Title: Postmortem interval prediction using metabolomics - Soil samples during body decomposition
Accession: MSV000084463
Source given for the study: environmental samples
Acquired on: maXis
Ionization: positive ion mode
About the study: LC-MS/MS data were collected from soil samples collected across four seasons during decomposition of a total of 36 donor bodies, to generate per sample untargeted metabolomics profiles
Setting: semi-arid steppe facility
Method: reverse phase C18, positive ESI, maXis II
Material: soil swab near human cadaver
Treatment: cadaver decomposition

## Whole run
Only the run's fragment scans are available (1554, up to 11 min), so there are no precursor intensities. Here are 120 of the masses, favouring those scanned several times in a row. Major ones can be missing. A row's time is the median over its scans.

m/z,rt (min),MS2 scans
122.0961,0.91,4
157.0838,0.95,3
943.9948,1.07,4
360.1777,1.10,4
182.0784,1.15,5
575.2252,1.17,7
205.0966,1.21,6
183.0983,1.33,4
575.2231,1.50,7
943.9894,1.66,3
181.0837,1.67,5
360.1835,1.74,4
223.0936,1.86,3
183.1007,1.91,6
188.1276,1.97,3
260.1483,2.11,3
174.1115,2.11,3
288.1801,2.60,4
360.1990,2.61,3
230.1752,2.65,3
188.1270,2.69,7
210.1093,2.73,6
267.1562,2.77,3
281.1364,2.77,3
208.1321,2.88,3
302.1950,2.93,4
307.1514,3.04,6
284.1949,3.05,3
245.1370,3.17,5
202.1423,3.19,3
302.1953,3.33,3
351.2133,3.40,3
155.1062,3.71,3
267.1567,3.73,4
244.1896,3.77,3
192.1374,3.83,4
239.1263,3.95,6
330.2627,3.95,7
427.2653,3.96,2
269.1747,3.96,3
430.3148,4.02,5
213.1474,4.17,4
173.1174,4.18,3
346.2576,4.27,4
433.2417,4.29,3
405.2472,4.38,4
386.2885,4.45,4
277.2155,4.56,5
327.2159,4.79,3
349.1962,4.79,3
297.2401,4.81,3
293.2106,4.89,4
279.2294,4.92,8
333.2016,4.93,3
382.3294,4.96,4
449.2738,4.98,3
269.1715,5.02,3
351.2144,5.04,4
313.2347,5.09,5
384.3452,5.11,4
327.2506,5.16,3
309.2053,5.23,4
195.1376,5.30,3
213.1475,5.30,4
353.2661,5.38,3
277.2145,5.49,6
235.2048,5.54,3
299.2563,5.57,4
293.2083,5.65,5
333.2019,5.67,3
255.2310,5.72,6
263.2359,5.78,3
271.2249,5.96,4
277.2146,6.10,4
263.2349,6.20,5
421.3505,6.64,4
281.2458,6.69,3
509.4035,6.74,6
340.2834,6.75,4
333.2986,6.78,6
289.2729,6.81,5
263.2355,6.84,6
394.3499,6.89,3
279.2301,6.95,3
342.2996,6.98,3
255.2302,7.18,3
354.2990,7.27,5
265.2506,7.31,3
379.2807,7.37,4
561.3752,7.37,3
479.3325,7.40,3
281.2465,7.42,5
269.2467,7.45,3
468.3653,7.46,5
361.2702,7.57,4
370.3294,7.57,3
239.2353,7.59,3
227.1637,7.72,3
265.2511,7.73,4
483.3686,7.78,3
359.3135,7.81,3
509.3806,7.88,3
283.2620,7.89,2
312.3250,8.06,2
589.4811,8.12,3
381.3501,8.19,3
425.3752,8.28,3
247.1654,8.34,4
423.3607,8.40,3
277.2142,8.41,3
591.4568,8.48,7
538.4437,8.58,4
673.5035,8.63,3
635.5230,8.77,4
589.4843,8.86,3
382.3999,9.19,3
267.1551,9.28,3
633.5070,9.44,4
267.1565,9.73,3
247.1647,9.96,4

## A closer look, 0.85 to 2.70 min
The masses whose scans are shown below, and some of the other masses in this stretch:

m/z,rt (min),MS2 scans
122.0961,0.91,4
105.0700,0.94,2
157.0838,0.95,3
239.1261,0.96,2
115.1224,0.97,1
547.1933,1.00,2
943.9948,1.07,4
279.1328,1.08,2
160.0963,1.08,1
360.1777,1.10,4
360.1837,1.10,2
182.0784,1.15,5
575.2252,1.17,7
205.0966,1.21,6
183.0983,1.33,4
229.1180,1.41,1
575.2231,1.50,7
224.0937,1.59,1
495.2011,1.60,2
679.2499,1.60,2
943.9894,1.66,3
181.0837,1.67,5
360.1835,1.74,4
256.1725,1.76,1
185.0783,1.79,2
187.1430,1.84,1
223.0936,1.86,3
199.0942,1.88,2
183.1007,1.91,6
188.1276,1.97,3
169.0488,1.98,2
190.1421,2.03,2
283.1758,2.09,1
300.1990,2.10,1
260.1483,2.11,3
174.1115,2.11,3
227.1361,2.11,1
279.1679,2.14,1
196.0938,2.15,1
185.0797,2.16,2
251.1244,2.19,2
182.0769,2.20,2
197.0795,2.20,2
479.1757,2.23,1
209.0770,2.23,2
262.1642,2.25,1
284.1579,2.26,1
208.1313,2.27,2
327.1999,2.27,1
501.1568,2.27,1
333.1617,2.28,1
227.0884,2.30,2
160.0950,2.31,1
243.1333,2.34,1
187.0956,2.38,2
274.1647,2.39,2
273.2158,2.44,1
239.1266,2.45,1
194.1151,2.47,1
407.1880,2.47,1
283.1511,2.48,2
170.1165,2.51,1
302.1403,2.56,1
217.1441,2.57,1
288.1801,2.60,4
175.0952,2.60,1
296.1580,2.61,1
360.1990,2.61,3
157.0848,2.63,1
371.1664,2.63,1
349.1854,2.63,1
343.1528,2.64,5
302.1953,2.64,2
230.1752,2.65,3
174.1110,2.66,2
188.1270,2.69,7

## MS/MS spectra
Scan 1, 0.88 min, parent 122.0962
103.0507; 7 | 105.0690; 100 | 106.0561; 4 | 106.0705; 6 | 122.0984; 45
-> Ion formula C8H12N+; adduct and structure open. (p = 1.00). Class: Benzene and substituted derivatives.
Peak assignments: 105.0690 C8H9+ (loss of NH3)

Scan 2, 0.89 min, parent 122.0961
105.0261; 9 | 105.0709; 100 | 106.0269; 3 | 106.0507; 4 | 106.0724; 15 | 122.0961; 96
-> Ion formula C8H12N+; adduct and structure open. A better scan would help confirm this. (p = 0.98).
Peak assignments: 105.0709 C8H9+ (loss of NH3); 122.0961 C8H12N+ (precursor)

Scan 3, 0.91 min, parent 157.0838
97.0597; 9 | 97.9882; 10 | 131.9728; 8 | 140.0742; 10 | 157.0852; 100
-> Best ion formula, uncertain: C8H13O3+. A better scan would help confirm this.

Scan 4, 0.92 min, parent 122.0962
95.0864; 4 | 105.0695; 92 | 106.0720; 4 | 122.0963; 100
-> Ion formula C8H12N+; adduct and structure open. (p = 0.99).
Peak assignments: 105.0695 C8H9+ (loss of NH3); 122.0963 C8H12N+ (precursor)

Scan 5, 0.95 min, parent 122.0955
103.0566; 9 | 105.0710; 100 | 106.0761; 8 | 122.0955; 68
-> Ion formula C8H12N+; adduct and structure open. (p = 1.00). Class: Benzene and substituted derivatives.
Peak assignments: 105.0710 C8H9+ (loss of NH3); 122.0955 C8H12N+ (precursor)

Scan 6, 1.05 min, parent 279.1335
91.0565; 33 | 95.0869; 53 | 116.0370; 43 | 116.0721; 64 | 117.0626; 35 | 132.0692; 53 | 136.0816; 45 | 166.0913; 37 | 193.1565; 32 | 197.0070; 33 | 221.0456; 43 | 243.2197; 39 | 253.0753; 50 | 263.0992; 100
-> By mass alone: 116.0721 C5H10NO2+, 95.0869 C7H11+.

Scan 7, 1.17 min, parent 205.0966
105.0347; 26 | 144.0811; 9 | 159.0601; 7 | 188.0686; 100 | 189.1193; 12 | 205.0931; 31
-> C11H13N2O2+; most likely C11H12N2O2 as [M+H]+. No structure assigned. (p = 0.91).
Peak assignments: 105.0347 C7H5O+ (loss of C4H8N2O); 144.0811 C10H10N+ (loss of CH3NO2); 188.0686 C11H10NO2+ (loss of NH3)

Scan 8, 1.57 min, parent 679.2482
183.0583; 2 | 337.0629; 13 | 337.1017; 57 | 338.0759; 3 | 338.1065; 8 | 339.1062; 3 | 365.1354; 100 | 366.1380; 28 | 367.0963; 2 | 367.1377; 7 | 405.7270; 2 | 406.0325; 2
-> Formula candidates: C40H39O10+, score 0.13.

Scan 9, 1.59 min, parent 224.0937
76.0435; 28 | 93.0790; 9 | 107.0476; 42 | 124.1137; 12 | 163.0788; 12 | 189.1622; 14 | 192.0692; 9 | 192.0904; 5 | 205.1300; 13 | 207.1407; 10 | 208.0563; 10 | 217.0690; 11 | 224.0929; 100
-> Neutral losses: CH4O to 192.0692.

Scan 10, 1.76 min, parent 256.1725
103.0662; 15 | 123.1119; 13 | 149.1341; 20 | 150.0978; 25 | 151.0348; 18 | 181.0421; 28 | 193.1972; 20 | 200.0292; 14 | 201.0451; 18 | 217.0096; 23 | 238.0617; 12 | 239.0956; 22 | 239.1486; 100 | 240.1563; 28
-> Formula candidates: C14H26NOS+, score 0.50. Neutral losses: NH3 to 239.1486. By mass alone: 149.1341 C11H17+.

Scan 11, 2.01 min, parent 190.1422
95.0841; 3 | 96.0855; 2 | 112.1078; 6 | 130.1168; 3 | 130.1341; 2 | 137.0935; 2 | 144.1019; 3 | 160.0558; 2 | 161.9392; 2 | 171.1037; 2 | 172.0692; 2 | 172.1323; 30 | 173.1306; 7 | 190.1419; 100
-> Best ion formula, uncertain: C9H20NO3+. (p = 0.64).
Peak assignments: 95.0841 C7H11+; 144.1019 C7H14NO2+ (loss of C2H6O); 172.1323 C9H18NO2+ (loss of H2O); 190.1419 C9H20NO3+ (precursor)

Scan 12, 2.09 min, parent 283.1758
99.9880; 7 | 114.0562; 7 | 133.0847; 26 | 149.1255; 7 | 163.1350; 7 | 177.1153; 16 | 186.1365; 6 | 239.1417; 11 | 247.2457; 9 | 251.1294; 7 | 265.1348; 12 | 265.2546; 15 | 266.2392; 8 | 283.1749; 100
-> Best ion formula, uncertain: C12H27O7+. A better scan would help confirm this.

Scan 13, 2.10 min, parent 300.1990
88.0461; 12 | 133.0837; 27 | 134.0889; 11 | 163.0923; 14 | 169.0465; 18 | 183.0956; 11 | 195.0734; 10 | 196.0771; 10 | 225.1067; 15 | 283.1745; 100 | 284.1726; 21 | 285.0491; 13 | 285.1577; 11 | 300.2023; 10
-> Best ion formula, uncertain: C12H30NO7+. A better scan would help confirm this.

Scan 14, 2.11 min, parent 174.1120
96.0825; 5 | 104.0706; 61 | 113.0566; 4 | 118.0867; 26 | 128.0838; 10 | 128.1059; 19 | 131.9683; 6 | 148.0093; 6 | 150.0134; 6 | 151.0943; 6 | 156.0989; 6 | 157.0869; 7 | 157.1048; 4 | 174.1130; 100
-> C8H16NO3+; most likely C8H15NO3 as [M+H]+. No structure assigned. (p = 0.94).
Peak assignments: 96.0825 C6H10N+ (loss of C2H6O3); 104.0706 C4H10NO2+ (loss of C4H6O); 118.0867 C5H12NO2+ (loss of C3H4O); 128.1059 C7H14NO+ (loss of CH2O2); 157.0869 C8H13O3+ (loss of NH3); 174.1130 C8H16NO3+ (precursor)

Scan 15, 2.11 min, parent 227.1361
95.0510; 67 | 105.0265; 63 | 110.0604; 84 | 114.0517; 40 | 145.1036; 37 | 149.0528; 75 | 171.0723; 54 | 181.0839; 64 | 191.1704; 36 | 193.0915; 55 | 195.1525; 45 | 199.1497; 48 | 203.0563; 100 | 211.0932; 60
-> Neutral losses: C4H8 to 171.0723.

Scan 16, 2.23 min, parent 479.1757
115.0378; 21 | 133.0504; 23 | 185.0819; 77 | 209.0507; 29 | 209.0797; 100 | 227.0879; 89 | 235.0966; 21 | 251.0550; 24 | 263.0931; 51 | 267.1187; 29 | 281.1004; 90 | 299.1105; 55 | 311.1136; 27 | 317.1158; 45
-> [M+H]+ of C20H30O13; a weak lead is Kelampayoside A, COc1cc(OC2OC(COC3OCC(O)(CO)C3O)C(O)C(O)C2O)cc(OC)c1OC or something close to it. (p = 0.58).
Peak assignments: 115.0378 C5H7O3+; 133.0504 C5H9O4+; 185.0819 C9H13O4+; 209.0797 C11H13O4+; 227.0879 C18H11+; 235.0966 C13H15O4+; 251.0550 C12H11O6+; 263.0931 C14H15O5+; 281.1004 C14H17O6+ (loss of C6H14O7); 299.1105 C14H19O7+ (loss of C6H12O6); 311.1136 C15H19O7+ (loss of C5H12O6)
Possible structures for C20H30O13 [M+H]+ (probability): Kelampayoside A, COc1cc(OC2OC(COC3OCC(O)(CO)C3O)C(O)C(O)C2O)cc(OC)c1OC: 11%; COc1cc(OC2OC(COC3OCC(O)C(O)C3O)C(O)C(O)C2O)cc(OC)c1OC: 7%; COc1cc(OC2OC(COC3OC(CO)C(O)C3O)C(O)C(O)C2O)cc(OC)c1OC: 4%; not listed: 78%

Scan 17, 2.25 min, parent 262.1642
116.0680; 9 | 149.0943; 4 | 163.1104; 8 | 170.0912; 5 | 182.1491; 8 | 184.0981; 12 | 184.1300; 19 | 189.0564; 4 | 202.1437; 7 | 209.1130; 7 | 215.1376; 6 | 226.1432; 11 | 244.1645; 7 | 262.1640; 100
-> Neutral losses: 2 H2O to 226.1432, C2H4O2 to 202.1437.

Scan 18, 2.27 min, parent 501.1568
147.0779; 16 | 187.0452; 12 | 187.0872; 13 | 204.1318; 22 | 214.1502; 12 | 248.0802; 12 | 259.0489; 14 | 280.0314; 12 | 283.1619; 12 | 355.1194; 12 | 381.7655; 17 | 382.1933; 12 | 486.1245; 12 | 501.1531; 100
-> Comes out with scan 16, and together they fit one molecule, C20H30O13, as [M+H]+ there and [M+Na]+ here. That would make the ion C20H30NaO13+.

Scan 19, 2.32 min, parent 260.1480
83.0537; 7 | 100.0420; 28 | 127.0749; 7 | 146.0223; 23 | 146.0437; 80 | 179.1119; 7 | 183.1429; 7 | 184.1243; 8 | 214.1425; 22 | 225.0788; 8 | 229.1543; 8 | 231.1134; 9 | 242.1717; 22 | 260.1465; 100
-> Neutral losses: CH2O2 to 214.1425.

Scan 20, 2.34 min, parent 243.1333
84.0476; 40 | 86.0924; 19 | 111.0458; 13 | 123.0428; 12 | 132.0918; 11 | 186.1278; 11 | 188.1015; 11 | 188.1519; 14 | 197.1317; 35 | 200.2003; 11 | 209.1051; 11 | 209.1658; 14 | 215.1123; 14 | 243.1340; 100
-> By mass alone: 111.0458 C6H7O2+.

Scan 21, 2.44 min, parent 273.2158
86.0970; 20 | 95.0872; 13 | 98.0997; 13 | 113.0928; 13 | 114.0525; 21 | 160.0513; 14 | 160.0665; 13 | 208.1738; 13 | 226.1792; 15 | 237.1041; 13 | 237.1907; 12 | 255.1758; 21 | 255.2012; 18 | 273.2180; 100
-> By mass alone: 95.0872 C7H11+, 86.0970 C5H12N+. Often a marker: 86.0970 (leucine or isoleucine immonium); isomers are possible.

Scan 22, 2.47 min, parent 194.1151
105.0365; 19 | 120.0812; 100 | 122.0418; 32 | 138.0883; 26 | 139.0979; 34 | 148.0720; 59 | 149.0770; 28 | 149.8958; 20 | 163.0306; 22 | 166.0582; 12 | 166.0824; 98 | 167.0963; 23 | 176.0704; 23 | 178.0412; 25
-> Best ion formula, uncertain: C11H16NO2+. A better scan would help confirm this.

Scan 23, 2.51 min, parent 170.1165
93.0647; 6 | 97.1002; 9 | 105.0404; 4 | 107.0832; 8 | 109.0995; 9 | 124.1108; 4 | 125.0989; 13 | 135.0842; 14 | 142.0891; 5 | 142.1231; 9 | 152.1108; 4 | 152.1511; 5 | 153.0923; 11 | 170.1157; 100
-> Ion formula C9H16NO2+; adduct and structure open. A better scan would help confirm this.

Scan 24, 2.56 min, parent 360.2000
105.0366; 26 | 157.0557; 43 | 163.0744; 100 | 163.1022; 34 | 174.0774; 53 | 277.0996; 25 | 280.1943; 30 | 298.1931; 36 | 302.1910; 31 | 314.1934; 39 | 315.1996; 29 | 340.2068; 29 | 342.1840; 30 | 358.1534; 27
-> Neutral losses: CH2O2 to 314.1934.

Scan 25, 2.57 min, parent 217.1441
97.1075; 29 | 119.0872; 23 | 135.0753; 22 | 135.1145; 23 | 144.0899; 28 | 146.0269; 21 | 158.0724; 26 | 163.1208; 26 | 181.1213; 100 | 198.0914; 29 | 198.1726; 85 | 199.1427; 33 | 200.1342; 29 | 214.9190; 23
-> Neutral losses: C3H9N to 158.0724.

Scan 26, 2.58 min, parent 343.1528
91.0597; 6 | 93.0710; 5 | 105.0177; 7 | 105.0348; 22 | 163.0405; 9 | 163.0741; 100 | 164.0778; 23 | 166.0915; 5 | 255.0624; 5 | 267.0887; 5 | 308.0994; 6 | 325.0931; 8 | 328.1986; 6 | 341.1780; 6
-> Tentatively Di(propylene glycol) dibenzoate, CC(COCC(C)OC(=O)c1ccccc1)OC(=O)c1ccccc1 (C20H22O5, [M+H]+). (p = 0.60).
Peak assignments: 93.0710 C7H9+; 105.0177 C3H5O4+; 105.0348 C7H5O+; 163.0405 C9H7O3+ (loss of C11H16O2); 163.0741 C10H11O2+ (loss of C10H12O3); 255.0624 C15H11O4+ (loss of C5H12O)
Possible structures for C20H22O5 [M+H]+ (probability): Di(propylene glycol) dibenzoate, CC(COCC(C)OC(=O)c1ccccc1)OC(=O)c1ccccc1: 60%; 2-(2-benzoyloxypropoxy)propyl benzoate, CC(COC(=O)c1ccccc1)OCC(C)OC(=O)c1ccccc1: 8%; 3-(3-benzoyloxypropoxy)propyl benzoate, O=C(OCCCOCCCOC(=O)c1ccccc1)c1ccccc1: 6%; not listed: 26%

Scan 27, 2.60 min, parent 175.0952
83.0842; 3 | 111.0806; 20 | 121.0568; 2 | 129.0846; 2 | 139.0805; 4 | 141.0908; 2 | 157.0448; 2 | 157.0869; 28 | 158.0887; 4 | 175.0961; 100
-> Tentatively Suberic acid, O=C(O)CCCCCCC(=O)O (C8H14O4, [M+H]+). (p = 0.59).
Peak assignments: 83.0842 C6H11+ (loss of C2H4O4); 111.0806 C7H11O+ (loss of CH2O2 + H2O); 157.0869 C8H13O3+ (loss of H2O); 175.0961 C8H15O4+ (precursor)
Possible structures for C8H14O4 [M+H]+ (probability): Suberic acid, O=C(O)CCCCCCC(=O)O: 59%; not listed: 41%

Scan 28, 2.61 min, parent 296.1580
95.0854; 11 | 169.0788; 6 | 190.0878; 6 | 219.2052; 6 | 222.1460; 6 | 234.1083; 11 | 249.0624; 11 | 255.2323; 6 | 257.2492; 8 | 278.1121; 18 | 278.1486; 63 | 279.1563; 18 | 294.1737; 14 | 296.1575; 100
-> Neutral losses: H2O to 278.1486.

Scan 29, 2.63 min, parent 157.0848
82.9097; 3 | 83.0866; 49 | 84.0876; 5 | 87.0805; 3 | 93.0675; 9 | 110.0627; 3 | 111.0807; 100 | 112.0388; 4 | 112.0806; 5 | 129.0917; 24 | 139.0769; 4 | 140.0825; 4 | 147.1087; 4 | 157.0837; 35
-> Appears at about the same time as scan 27, and the two masses fit one molecule, C8H14O4, as [M+H]+ there and [M+H-H2O]+ here. So this ion is probably C8H13O3+.
Peak assignments: 83.0866 C6H11+ (loss of C2H2O3); 111.0807 C7H11O+ (loss of CH2O2); 129.0917 C7H13O2+ (loss of CO); 139.0769 C8H11O2+ (loss of H2O)

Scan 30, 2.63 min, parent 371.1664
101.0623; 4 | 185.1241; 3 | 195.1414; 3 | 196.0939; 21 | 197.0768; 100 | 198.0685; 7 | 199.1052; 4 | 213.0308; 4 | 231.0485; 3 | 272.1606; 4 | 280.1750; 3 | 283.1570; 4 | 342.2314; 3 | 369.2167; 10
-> Appears at about the same time as scan 27, and together they fit one molecule, C8H14O4, as [M+H]+ there and [2M+Na]+ here. Tentatively Suberic acid, O=C(O)CCCCCCC(=O)O (C8H14O4, [2M+Na]+). Another ion of the same compound would help confirm this. (p = 0.56).
Peak assignments: 197.0768 C8H14NaO4+ (loss of C8H14O4)

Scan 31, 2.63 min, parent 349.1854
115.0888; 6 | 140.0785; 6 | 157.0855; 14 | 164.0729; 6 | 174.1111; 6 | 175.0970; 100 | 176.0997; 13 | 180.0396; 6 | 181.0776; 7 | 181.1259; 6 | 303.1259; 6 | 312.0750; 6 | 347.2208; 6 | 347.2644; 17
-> Appears at about the same time as scan 27, and together they fit one molecule, C8H14O4, as [M+H]+ there and [2M+H]+ here. [2M+H]+ of C8H14O4; a weak lead is Suberic acid, O=C(O)CCCCCCC(=O)O or something close to it. Another ion of the same compound would help confirm this. (p = 0.57).
Peak assignments: 157.0855 C8H13O3+ (loss of C8H16O5); 175.0970 C8H15O4+ (loss of C8H14O4)

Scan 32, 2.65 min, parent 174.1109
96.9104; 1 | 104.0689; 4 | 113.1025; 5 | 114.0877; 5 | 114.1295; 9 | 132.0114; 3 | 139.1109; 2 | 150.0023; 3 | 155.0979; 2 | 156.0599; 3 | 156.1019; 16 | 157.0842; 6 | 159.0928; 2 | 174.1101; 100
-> Formula candidates: C8H16NO3+, score 0.95. Top candidate: [M+H]+ of C8H15NO3. Assuming C8H16NO3+: peaks explained: 157.0842 C8H13O3+, 156.1019 C8H14NO2+, 104.0689 C4H10NO2+. Neutral losses: NH3 to 157.0842, H2O to 156.1019.

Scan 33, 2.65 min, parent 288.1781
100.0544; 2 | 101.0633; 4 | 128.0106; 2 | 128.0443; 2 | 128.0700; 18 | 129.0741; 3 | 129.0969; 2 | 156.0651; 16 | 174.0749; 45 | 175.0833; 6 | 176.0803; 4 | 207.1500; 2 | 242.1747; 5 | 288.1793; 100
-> C14H26NO5+; most likely C14H25NO5 as [M+H]+. No structure assigned. (p = 0.90). Class: Carboxylic acids and derivatives.
Peak assignments: 128.0700 C6H10NO2+ (loss of C8H16O3); 156.0651 C7H10NO3+ (loss of C7H16O2); 174.0749 C7H12NO4+ (loss of C7H14O); 242.1747 C13H24NO3+ (loss of CH2O2); 288.1793 C14H26NO5+ (precursor)

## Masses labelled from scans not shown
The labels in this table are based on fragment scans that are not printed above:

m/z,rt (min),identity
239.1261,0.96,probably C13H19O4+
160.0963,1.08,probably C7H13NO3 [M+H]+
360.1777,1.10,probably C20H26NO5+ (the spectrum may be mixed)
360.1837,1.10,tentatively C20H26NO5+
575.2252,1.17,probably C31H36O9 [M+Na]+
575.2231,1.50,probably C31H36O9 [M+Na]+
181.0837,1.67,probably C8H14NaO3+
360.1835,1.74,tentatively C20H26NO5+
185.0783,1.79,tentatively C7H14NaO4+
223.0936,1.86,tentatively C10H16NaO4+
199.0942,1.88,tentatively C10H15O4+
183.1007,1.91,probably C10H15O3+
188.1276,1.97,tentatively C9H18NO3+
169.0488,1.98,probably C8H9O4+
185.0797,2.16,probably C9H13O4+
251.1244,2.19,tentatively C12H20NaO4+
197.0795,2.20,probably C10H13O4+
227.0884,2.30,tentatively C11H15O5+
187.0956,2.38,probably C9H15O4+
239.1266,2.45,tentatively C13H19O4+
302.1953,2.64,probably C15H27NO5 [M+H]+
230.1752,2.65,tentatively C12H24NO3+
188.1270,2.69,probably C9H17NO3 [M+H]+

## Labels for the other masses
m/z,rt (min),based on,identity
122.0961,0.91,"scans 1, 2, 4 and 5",C8H12N+
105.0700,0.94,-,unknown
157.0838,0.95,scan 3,tentatively C8H13O3+
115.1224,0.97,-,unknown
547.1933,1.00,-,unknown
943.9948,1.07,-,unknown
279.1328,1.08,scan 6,unknown
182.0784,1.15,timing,probably [M+Na]+ of the molecule that gives 160.0963 (C7H13NO3)
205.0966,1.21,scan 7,probably C11H12N2O2 [M+H]+
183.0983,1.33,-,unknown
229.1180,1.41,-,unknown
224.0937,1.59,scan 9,unknown
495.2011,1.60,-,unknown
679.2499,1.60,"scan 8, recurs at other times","unknown (perhaps background, or a peak's tail)"
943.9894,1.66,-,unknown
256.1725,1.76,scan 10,unknown
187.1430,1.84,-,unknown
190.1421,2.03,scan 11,tentatively C9H20NO3+
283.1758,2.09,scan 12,tentatively C12H27O7+
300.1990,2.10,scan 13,tentatively C12H30NO7+
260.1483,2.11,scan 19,unknown
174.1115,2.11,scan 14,probably C8H15NO3 [M+H]+
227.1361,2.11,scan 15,unknown
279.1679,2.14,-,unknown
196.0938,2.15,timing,probably [M+Na]+ of the molecule that gives 174.1115 (C8H15NO3)
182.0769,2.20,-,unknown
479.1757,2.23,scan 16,"tentatively Kelampayoside A or an isomer, C20H30O13 [M+H]+"
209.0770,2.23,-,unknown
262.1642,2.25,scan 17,unknown
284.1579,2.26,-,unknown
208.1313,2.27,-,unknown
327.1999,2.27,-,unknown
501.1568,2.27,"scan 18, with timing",probably [M+Na]+ of the molecule that gives 479.1757 (tentatively Kelampayoside A or an isomer)
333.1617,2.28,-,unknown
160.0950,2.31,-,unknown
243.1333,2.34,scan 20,unknown
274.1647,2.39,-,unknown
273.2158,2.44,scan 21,unknown
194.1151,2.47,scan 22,tentatively C11H16NO2+
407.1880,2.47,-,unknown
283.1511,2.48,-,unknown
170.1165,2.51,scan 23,probably C9H16NO2+
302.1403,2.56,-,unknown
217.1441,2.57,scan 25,unknown
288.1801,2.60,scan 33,probably C14H25NO5 [M+H]+
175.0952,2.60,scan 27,"tentatively Suberic acid, C8H14O4 [M+H]+"
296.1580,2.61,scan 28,unknown
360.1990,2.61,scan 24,unknown
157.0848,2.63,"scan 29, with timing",probably [M+H-H2O]+ of the molecule that gives 175.0952 (tentatively Suberic acid)
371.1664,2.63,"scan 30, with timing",probably [2M+Na]+ of the molecule that gives 175.0952 (tentatively Suberic acid)
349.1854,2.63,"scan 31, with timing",probably [2M+H]+ of the molecule that gives 175.0952 (tentatively Suberic acid)
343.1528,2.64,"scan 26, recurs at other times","tentatively Di(propylene glycol) dibenzoate, C20H22O5 [M+H]+, usually a lab contaminant (perhaps background, or a peak's tail)"
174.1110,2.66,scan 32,unknown

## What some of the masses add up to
- At 1.08 min, 2 masses probably come from one molecule, C7H13NO3: 160.0963 [M+H]+ and 182.0784 [M+Na]+.
- At 2.11 min, 2 masses probably come from one molecule, C8H15NO3: 174.1115 [M+H]+ and 196.0938 [M+Na]+.
- At 2.23 min, 2 masses probably come from one molecule, tentatively Kelampayoside A or an isomer (C20H30O13): 479.1757 [M+H]+ and 501.1568 [M+Na]+.
- At 2.60 min, 4 masses probably come from one molecule, tentatively Suberic acid (C8H14O4): 175.0952 [M+H]+, 157.0848 [M+H-H2O]+, 349.1854 [2M+H]+ and 371.1664 [2M+Na]+.